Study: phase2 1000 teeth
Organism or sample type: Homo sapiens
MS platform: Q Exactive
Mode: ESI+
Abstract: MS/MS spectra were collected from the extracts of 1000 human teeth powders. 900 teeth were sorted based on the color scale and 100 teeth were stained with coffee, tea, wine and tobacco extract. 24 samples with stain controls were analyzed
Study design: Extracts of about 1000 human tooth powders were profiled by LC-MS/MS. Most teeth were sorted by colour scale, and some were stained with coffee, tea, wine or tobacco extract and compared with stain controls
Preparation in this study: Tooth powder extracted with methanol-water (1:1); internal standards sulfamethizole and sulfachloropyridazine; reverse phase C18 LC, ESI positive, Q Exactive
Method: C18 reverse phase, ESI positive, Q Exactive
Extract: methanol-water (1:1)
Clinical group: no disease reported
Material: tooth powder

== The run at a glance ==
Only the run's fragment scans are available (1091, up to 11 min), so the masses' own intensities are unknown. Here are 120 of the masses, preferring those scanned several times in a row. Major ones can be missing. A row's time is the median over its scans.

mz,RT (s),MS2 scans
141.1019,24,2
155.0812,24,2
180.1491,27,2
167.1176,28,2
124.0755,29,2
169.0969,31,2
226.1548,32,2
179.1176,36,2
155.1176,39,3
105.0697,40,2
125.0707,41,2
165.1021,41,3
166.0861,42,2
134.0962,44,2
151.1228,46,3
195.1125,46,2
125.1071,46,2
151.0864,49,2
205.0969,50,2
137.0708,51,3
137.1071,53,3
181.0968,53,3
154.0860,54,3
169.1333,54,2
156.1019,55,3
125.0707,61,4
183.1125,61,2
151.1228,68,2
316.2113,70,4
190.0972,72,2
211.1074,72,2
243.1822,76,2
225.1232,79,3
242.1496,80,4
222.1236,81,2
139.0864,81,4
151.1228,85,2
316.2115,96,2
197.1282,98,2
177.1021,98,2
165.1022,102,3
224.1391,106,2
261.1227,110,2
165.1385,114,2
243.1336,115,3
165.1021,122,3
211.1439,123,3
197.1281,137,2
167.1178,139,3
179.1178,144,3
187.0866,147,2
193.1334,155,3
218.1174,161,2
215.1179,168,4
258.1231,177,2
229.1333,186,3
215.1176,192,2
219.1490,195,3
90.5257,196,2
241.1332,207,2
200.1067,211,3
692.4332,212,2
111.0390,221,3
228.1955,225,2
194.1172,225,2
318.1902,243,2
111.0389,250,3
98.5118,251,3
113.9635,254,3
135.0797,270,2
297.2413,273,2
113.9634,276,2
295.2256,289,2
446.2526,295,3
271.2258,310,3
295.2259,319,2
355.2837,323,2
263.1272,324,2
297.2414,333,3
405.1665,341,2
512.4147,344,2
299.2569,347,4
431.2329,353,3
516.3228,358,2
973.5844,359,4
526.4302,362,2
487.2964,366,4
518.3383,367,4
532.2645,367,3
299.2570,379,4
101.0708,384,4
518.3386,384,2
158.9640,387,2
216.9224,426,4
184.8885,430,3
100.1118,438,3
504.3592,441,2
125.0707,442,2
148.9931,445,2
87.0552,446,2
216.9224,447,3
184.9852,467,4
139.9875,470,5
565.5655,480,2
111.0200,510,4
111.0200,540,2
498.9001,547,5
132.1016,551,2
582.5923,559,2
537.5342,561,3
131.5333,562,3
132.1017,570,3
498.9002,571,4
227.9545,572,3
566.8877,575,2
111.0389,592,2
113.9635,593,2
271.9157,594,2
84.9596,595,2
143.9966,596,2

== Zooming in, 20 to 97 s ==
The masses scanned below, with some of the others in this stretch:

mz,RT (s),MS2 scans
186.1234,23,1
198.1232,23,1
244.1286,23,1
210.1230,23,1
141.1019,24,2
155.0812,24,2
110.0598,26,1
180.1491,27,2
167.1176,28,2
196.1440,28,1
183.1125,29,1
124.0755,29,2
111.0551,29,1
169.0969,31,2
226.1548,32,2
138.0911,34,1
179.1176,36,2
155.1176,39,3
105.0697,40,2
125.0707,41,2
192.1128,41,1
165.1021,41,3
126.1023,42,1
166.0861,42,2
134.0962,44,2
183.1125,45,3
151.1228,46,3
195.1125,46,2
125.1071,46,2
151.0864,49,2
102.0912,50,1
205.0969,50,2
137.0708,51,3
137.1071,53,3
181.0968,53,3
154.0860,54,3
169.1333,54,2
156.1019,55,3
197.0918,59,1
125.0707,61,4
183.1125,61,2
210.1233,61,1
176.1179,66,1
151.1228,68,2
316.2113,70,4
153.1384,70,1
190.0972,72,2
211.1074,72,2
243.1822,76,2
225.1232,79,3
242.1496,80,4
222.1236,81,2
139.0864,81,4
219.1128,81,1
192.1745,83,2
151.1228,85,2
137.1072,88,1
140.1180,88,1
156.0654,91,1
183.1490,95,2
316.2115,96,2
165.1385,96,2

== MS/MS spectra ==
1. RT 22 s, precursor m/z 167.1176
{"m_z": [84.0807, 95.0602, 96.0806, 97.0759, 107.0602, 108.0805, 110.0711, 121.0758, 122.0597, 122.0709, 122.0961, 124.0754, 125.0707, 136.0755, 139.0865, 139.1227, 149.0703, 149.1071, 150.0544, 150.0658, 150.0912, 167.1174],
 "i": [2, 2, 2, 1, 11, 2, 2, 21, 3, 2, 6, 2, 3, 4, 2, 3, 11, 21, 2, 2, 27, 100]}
Ion C9H15N2O+, likely [M+H]+ of C9H14N2O; structure open. (p = 0.80).
Assigned peaks:
  84.0807 C5H10N+
  95.0602 C5H7N2+
  96.0806 C6H10N+
  97.0759 C5H9N2+
  107.0602 C6H7N2+
  108.0805 C7H10N+
  121.0758 C7H9N2+
  122.0597 C7H8NO+
  122.0961 C8H12N+
  124.0754 C7H10NO+
  125.0707 C6H9N2O+
  136.0755 C8H10NO+
  139.0865 C7H11N2O+
  139.1227 C8H15N2+
  149.1071 C9H13N2+
  150.0912 C9H12NO+
  167.1174 C9H15N2O+ precursor

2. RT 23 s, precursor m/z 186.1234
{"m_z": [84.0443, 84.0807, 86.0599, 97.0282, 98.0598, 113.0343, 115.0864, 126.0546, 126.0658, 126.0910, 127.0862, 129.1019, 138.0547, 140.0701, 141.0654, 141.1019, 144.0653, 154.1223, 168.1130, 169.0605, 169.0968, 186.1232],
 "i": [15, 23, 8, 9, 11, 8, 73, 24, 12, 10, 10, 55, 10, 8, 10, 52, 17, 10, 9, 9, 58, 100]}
Ion formula C8H16N3O2+; adduct and structure open. (p = 0.97).
Assigned peaks:
  84.0443 C4H6NO+
  84.0807 C5H10N+
  86.0599 C4H8NO+
  97.0282 C5H5O2+
  98.0598 C5H8NO+
  113.0343 C4H5N2O2+
  115.0864 C5H11N2O+
  126.0546 C6H8NO2+
  126.0658 C5H8N3O+
  126.0910 C7H12NO+
  127.0862 C6H11N2O+
  129.1019 C6H13N2O+
  140.0701 C7H10NO2+
  141.0654 C6H9N2O2+
  141.1019 C7H13N2O+
  168.1130 C8H14N3O+
  169.0968 C8H13N2O2+
  186.1232 C8H16N3O2+ precursor

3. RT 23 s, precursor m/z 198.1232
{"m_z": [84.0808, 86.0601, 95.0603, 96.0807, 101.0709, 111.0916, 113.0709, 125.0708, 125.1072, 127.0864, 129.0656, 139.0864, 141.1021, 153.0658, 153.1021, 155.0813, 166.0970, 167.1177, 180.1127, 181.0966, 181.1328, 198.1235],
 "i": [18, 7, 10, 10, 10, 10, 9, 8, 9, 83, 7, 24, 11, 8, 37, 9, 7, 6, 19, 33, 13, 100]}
Ion formula C9H16N3O2+; adduct and structure open. (p = 0.99).
Assigned peaks:
  84.0808 C5H10N+
  86.0601 C4H8NO+
  95.0603 C5H7N2+
  96.0807 C6H10N+
  101.0709 C4H9N2O+
  111.0916 C6H11N2+
  113.0709 C5H9N2O+
  125.0708 C6H9N2O+
  125.1072 C7H13N2+
  127.0864 C6H11N2O+
  129.0656 C5H9N2O2+
  139.0864 C7H11N2O+
  141.1021 C7H13N2O+
  153.0658 C7H9N2O2+
  153.1021 C8H13N2O+
  155.0813 C7H11N2O2+
  166.0970 C8H12N3O+
  180.1127 C9H14N3O+
  181.0966 C9H13N2O2+
  198.1235 C9H16N3O2+ precursor

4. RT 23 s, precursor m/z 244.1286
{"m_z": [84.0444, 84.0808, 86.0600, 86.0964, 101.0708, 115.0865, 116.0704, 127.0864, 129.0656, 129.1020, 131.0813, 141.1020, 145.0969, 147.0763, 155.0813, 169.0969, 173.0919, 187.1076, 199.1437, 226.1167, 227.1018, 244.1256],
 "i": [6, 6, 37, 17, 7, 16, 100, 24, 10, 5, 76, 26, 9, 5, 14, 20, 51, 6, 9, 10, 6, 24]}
Ion formula C10H18N3O4+; adduct and structure open. (p = 1.00).
Assigned peaks:
  84.0444 C4H6NO+
  84.0808 C5H10N+
  86.0600 C4H8NO+
  86.0964 C5H12N+
  101.0708 C4H9N2O+
  115.0865 C5H11N2O+
  116.0704 C5H10NO2+
  127.0864 C6H11N2O+
  129.0656 C5H9N2O2+
  129.1020 C6H13N2O+
  131.0813 C5H11N2O2+
  141.1020 C7H13N2O+
  145.0969 C6H13N2O2+
  147.0763 C5H11N2O3+
  155.0813 C7H11N2O2+
  169.0969 C8H13N2O2+
  173.0919 C7H13N2O3+
  187.1076 C8H15N2O3+
  227.1018 C10H15N2O4+

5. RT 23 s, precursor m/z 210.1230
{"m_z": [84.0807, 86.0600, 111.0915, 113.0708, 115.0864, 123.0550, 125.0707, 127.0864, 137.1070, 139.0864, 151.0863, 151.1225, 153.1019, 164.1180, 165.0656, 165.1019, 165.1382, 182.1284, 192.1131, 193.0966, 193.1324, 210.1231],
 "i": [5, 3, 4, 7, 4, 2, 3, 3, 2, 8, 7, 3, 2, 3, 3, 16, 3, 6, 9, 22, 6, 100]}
Ion formula C10H16N3O2+; adduct and structure open. (p = 0.97).
Assigned peaks:
  84.0807 C5H10N+
  86.0600 C4H8NO+
  111.0915 C6H11N2+
  113.0708 C5H9N2O+
  115.0864 C5H11N2O+
  123.0550 C6H7N2O+
  125.0707 C6H9N2O+
  127.0864 C6H11N2O+
  137.1070 C8H13N2+
  139.0864 C7H11N2O+
  151.0863 C8H11N2O+
  151.1225 C9H15N2+
  153.1019 C8H13N2O+
  164.1180 C9H14N3+
  165.0656 C8H9N2O2+
  165.1019 C9H13N2O+
  182.1284 C9H16N3O+
  192.1131 C10H14N3O+
  193.0966 C10H13N2O2+
  210.1231 C10H16N3O2+ precursor

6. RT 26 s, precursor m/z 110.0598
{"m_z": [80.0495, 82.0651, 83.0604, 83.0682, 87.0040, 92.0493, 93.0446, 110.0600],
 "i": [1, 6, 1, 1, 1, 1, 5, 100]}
Ion formula C6H8NO+; adduct and structure open. Possibly formed in the source. (p = 1.00).
Assigned peaks:
  80.0495 C5H6N+
  82.0651 C5H8N+
  92.0493 C6H6N+
  110.0600 C6H8NO+ precursor

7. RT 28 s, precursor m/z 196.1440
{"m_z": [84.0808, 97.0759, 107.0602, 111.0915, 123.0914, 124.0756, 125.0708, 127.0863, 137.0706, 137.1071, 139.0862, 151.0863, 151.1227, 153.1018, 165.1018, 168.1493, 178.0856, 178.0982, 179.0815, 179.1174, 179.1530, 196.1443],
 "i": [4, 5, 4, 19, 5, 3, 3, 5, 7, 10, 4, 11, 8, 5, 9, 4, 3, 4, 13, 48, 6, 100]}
Ion formula C10H18N3O+; adduct and structure open. (p = 0.95).
Assigned peaks:
  84.0808 C5H10N+
  97.0759 C5H9N2+
  107.0602 C6H7N2+
  111.0915 C6H11N2+
  123.0914 C7H11N2+
  124.0756 C7H10NO+
  125.0708 C6H9N2O+
  127.0863 C6H11N2O+
  137.0706 C7H9N2O+
  137.1071 C8H13N2+
  139.0862 C7H11N2O+
  151.0863 C8H11N2O+
  151.1227 C9H15N2+
  153.1018 C8H13N2O+
  165.1018 C9H13N2O+
  168.1493 C9H18N3+
  179.1174 C10H15N2O+
  196.1443 C10H18N3O+ precursor

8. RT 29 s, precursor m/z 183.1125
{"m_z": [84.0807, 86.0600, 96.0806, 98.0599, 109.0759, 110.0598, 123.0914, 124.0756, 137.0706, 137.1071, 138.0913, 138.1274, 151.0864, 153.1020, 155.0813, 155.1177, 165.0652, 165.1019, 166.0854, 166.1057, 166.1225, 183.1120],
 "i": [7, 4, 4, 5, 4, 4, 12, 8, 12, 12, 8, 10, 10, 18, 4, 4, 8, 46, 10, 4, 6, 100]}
Ion C9H15N2O2+, likely [M+H]+ of C9H14N2O2; structure open. (p = 0.82).
Assigned peaks:
  84.0807 C5H10N+
  86.0600 C4H8NO+
  96.0806 C6H10N+
  98.0599 C5H8NO+
  109.0759 C6H9N2+
  110.0598 C6H8NO+
  123.0914 C7H11N2+
  124.0756 C7H10NO+
  137.0706 C7H9N2O+
  137.1071 C8H13N2+
  138.0913 C8H12NO+
  151.0864 C8H11N2O+
  153.1020 C8H13N2O+
  155.0813 C7H11N2O2+
  155.1177 C8H15N2O+
  165.1019 C9H13N2O+
  166.0854 C9H12NO2+
  183.1120 C9H15N2O2+ precursor

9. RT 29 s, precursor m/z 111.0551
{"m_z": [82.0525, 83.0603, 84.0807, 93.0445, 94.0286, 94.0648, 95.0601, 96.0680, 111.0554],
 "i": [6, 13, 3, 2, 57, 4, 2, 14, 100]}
Ion C5H7N2O+, likely [M+H]+ of C5H6N2O; structure open. (p = 0.93).
Structure candidates for C5H6N2O [M+H]+, most likely first:
  2-amino-3-hydroxypyridine, Nc1ncccc1O 17%
  none of these 83%
Assigned peaks:
  83.0603 C4H7N2+
  94.0286 C5H4NO+
  111.0554 C5H7N2O+ precursor

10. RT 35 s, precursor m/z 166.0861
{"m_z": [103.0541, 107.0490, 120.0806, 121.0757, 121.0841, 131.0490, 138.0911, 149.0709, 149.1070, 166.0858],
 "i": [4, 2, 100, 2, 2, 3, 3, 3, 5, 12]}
Phenylalanine, C9H11NO2, [M+H]+, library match (level 2). SMILES O=C(O)C(N)Cc1ccccc1. (Organic acids and derivatives / Carboxylic acids and derivatives).
Assigned peaks:
  103.0541 C8H7+
  107.0490 C7H7O+
  120.0806 C8H10N+
  131.0490 C9H7O+
  166.0858 C9H12NO2+ precursor

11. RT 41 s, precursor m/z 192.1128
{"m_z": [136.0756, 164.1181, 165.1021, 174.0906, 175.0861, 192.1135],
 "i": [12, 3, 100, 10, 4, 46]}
Ion formula C10H14N3O+; adduct and structure open. (p = 0.98).
Assigned peaks:
  136.0756 C8H10NO+
  165.1021 C9H13N2O+
  175.0861 C10H11N2O+
  192.1135 C10H14N3O+ precursor

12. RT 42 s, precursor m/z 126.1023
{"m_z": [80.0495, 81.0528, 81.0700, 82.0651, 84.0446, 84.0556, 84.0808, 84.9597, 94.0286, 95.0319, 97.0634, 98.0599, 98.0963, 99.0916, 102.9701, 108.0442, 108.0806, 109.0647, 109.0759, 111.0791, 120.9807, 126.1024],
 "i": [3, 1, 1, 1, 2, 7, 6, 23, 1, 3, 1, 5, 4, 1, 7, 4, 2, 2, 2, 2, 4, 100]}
Tentative composition C6H12N3+.

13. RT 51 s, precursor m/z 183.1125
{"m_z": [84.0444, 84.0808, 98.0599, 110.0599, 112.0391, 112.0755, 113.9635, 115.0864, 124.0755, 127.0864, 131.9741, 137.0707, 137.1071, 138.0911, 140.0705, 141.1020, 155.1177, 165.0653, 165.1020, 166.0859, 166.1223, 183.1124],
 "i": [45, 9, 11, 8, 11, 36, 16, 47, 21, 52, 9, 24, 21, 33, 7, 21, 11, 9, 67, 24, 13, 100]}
This mass peaks at the same time as that of scan 10, and the two masses fit one molecule, C9H11NO2, as [M+H]+ there and [M+NH4]+ here. So this ion is probably C9H15N2O2+.
Assigned peaks:
  84.0444 C4H6NO+
  84.0808 C5H10N+
  98.0599 C5H8NO+
  110.0599 C6H8NO+
  112.0391 C5H6NO2+
  112.0755 C6H10NO+
  115.0864 C5H11N2O+
  124.0755 C7H10NO+
  127.0864 C6H11N2O+
  137.0707 C7H9N2O+
  137.1071 C8H13N2+
  138.0911 C8H12NO+
  140.0705 C7H10NO2+
  141.1020 C7H13N2O+
  155.1177 C8H15N2O+
  165.1020 C9H13N2O+
  166.0859 C9H12NO2+
  183.1124 C9H15N2O2+ precursor

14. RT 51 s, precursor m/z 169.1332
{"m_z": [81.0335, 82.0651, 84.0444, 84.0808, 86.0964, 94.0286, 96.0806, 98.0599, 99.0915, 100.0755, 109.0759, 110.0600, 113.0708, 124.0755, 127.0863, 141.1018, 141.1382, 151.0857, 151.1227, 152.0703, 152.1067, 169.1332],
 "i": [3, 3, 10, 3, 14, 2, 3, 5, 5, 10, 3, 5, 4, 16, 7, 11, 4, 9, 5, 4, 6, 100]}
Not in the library, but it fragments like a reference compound (CC=CC(=O)NCCCCCN) offset by -2.0157 = -H2. So [M+H]+ of C9H16N2O. The scaffold is a hypothesis.
Assigned peaks:
  81.0335 C5H5O+
  82.0651 C5H8N+
  84.0444 C4H6NO+
  84.0808 C5H10N+
  86.0964 C5H12N+
  96.0806 C6H10N+
  98.0599 C5H8NO+
  100.0755 C5H10NO+
  110.0600 C6H8NO+
  113.0708 C5H9N2O+
  124.0755 C7H10NO+
  127.0863 C6H11N2O+
  141.1018 C7H13N2O+
  151.1227 C9H15N2+
  152.1067 C9H14NO+
  169.1332 C9H17N2O+ precursor

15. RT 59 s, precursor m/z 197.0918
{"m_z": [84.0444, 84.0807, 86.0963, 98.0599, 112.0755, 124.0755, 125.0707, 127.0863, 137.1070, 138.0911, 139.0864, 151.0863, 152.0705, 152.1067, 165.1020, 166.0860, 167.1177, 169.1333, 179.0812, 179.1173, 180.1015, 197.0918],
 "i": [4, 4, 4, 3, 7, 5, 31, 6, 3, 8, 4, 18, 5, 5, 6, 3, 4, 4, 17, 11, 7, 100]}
Ion formula C9H13N2O3+; adduct and structure open. (p = 0.99).
Assigned peaks:
  84.0444 C4H6NO+
  84.0807 C5H10N+
  98.0599 C5H8NO+
  112.0755 C6H10NO+
  124.0755 C7H10NO+
  125.0707 C6H9N2O+
  127.0863 C6H11N2O+
  138.0911 C8H12NO+
  139.0864 C7H11N2O+
  151.0863 C8H11N2O+
  152.0705 C8H10NO2+
  179.0812 C9H11N2O2+
  197.0918 C9H13N2O3+ precursor

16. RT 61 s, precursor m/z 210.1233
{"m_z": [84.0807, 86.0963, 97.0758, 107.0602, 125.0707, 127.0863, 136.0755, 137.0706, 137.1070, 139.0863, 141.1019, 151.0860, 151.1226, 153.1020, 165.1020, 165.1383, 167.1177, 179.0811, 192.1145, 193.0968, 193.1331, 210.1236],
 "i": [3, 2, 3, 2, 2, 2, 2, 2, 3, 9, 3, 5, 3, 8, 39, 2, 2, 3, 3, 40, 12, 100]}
Ion formula C10H16N3O2+; adduct and structure open. (p = 0.99).
Assigned peaks:
  84.0807 C5H10N+
  86.0963 C5H12N+
  97.0758 C5H9N2+
  107.0602 C6H7N2+
  125.0707 C6H9N2O+
  127.0863 C6H11N2O+
  136.0755 C8H10NO+
  137.0706 C7H9N2O+
  137.1070 C8H13N2+
  139.0863 C7H11N2O+
  141.1019 C7H13N2O+
  151.0860 C8H11N2O+
  151.1226 C9H15N2+
  153.1020 C8H13N2O+
  165.1020 C9H13N2O+
  167.1177 C9H15N2O+
  179.0811 C9H11N2O2+
  193.0968 C10H13N2O2+
  210.1236 C10H16N3O2+ precursor

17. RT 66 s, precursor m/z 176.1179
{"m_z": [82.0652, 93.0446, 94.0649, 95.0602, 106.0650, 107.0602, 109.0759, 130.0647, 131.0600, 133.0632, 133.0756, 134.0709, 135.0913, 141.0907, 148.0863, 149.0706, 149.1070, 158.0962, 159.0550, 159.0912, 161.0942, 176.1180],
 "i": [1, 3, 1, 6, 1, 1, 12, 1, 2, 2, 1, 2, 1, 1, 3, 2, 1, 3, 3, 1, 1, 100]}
Ion formula C10H14N3+; adduct and structure open. (p = 0.98).
Assigned peaks:
  82.0652 C5H8N+
  93.0446 C5H5N2+
  94.0649 C6H8N+
  95.0602 C5H7N2+
  106.0650 C7H8N+
  107.0602 C6H7N2+
  109.0759 C6H9N2+
  130.0647 C9H8N+
  131.0600 C8H7N2+
  133.0632 C7H7N3+•
  133.0756 C8H9N2+
  134.0709 C7H8N3+
  135.0913 C8H11N2+
  148.0863 C8H10N3+
  149.1070 C9H13N2+
  159.0912 C10H11N2+
  176.1180 C10H14N3+ precursor

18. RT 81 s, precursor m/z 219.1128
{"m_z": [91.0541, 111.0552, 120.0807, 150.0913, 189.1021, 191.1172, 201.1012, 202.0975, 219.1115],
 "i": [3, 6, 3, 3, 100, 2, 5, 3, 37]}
Ion C12H15N2O2+, likely [M+H]+ of C12H14N2O2; structure open. (p = 0.81).
Assigned peaks:
  111.0552 C5H7N2O+
  189.1021 C11H13N2O+
  201.1012 C12H13N2O+
  219.1115 C12H15N2O2+ precursor

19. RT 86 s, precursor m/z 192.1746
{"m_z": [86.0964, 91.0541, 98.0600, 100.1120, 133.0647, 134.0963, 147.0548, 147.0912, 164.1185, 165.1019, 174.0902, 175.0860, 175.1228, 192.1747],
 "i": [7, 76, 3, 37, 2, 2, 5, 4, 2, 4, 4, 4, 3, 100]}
[M]+ of C13H22N; a weak lead is Benzyl-triethylammonium, CC[N+](CC)(CC)Cc1ccccc1 or something close to it. (p = 0.66).
Structure candidates for C13H22N [M]+, most likely first:
  Benzyl-triethylammonium, CC[N+](CC)(CC)Cc1ccccc1 45%
  none of these 55%
Assigned peaks:
  86.0964 C5H12N+
  91.0541 C7H7+
  100.1120 C6H14N+
  192.1747 C13H22N+ precursor

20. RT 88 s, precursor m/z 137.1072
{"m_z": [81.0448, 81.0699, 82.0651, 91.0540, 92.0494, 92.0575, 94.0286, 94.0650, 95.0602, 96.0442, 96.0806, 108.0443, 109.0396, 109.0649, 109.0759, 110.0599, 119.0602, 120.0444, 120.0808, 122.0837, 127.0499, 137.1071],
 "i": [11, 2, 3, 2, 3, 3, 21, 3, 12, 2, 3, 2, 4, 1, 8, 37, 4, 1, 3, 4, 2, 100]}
Ion C8H13N2+, likely [M+H]+ of C8H12N2; structure open.

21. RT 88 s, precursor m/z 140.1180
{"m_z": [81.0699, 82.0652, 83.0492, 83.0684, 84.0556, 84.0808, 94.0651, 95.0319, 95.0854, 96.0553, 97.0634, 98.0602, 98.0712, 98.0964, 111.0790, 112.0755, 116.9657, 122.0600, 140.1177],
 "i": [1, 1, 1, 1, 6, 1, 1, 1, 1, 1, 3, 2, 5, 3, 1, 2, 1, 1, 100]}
Ion C7H14N3+, likely [M+H]+ of C7H13N3; structure open. (p = 0.96).
Assigned peaks:
  81.0699 C6H9+
  82.0652 C5H8N+
  84.0556 C3H6N3+
  84.0808 C5H10N+
  94.0651 C6H8N+
  96.0553 C4H6N3+
  98.0712 C4H8N3+
  98.0964 C6H12N+
  140.1177 C7H14N3+ precursor

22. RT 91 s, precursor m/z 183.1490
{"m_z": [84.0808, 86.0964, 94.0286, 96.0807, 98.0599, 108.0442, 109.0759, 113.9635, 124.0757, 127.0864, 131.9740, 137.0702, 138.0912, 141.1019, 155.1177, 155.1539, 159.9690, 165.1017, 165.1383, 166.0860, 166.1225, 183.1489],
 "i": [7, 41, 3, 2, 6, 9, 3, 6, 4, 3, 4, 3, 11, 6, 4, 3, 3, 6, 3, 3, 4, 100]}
Ion C10H19N2O+, likely [M+H]+ of C10H18N2O; structure open. (p = 0.80).
Assigned peaks:
  84.0808 C5H10N+
  86.0964 C5H12N+
  94.0286 C5H4NO+
  96.0807 C6H10N+
  98.0599 C5H8NO+
  109.0759 C6H9N2+
  124.0757 C7H10NO+
  127.0864 C6H11N2O+
  138.0912 C8H12NO+
  141.1019 C7H13N2O+
  155.1177 C8H15N2O+
  155.1539 C9H19N2+
  165.1383 C10H17N2+
  166.1225 C10H16NO+
  183.1489 C10H19N2O+ precursor

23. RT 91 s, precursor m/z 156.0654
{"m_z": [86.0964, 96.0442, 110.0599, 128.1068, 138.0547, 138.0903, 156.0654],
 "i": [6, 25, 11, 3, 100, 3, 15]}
Ion C7H10NO3+, likely [M+H]+ of C7H9NO3; structure open. (p = 0.96).
Structure candidates for C7H9NO3 [M+H]+, most likely first:
  3-(5-oxo-1,2-dihydropyrrol-4-yl)propanoic acid, O=C(O)CCC1=CCNC1=O 21%
  3-(5-methyl-1,3-oxazol-4-yl)propanoic acid, Cc1ocnc1CCC(=O)O 5%
  none of these 74%
Assigned peaks:
  96.0442 C5H6NO+
  110.0599 C6H8NO+
  138.0547 C7H8NO2+
  156.0654 C7H10NO3+ precursor

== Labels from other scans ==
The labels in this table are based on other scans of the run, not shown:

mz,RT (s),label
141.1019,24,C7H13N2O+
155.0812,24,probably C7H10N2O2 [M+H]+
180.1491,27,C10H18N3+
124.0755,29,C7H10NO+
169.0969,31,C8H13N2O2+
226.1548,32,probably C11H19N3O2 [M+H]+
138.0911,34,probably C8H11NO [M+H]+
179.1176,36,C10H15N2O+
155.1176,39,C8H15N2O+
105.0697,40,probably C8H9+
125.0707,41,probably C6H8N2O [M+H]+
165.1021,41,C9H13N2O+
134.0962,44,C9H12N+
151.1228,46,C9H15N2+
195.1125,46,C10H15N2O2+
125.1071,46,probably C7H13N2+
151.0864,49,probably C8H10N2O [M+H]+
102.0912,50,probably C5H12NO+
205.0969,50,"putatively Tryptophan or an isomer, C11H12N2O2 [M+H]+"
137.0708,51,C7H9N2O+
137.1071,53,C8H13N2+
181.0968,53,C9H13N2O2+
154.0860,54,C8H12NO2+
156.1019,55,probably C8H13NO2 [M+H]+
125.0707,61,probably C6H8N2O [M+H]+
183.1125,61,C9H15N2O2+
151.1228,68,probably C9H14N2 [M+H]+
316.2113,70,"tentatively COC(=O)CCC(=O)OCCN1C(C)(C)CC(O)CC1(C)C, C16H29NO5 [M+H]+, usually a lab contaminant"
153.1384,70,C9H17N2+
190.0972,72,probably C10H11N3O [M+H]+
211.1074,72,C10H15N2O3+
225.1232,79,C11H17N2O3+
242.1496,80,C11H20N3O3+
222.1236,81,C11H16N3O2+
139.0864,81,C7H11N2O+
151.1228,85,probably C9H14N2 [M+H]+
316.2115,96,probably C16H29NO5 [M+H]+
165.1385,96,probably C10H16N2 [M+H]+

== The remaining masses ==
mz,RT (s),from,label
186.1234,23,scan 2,C8H16N3O2+
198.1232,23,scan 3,C9H16N3O2+
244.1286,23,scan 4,C10H18N3O4+
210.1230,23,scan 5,C10H16N3O2+
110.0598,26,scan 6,C6H8NO+
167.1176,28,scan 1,probably C9H14N2O [M+H]+
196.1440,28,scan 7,C10H18N3O+
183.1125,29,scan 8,probably C9H14N2O2 [M+H]+
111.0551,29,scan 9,probably C5H6N2O [M+H]+
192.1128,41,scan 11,C10H14N3O+
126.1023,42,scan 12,tentatively C6H12N3+
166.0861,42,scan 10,"putatively Phenylalanine, C9H11NO2 [M+H]+"
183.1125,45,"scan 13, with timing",probably [M+NH4]+ of the molecule that gives 166.0861 (putatively Phenylalanine)
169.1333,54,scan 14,probably C9H16N2O [M+H]+
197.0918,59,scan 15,C9H13N2O3+
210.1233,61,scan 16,C10H16N3O2+
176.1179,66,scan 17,C10H14N3+
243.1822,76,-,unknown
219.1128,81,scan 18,probably C12H14N2O2 [M+H]+
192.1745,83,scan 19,"tentatively Benzyl-triethylammonium or an isomer, C13H22N [M]+, usually a lab contaminant"
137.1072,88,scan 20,probably C8H12N2 [M+H]+
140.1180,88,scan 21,probably C7H13N3 [M+H]+
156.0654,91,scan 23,probably C7H9NO3 [M+H]+
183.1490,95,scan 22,probably C10H18N2O [M+H]+

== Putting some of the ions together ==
- At 42 s, 2 masses probably come from one molecule, putatively Phenylalanine (C9H11NO2): 166.0861 [M+H]+ and 183.1125 [M+NH4]+.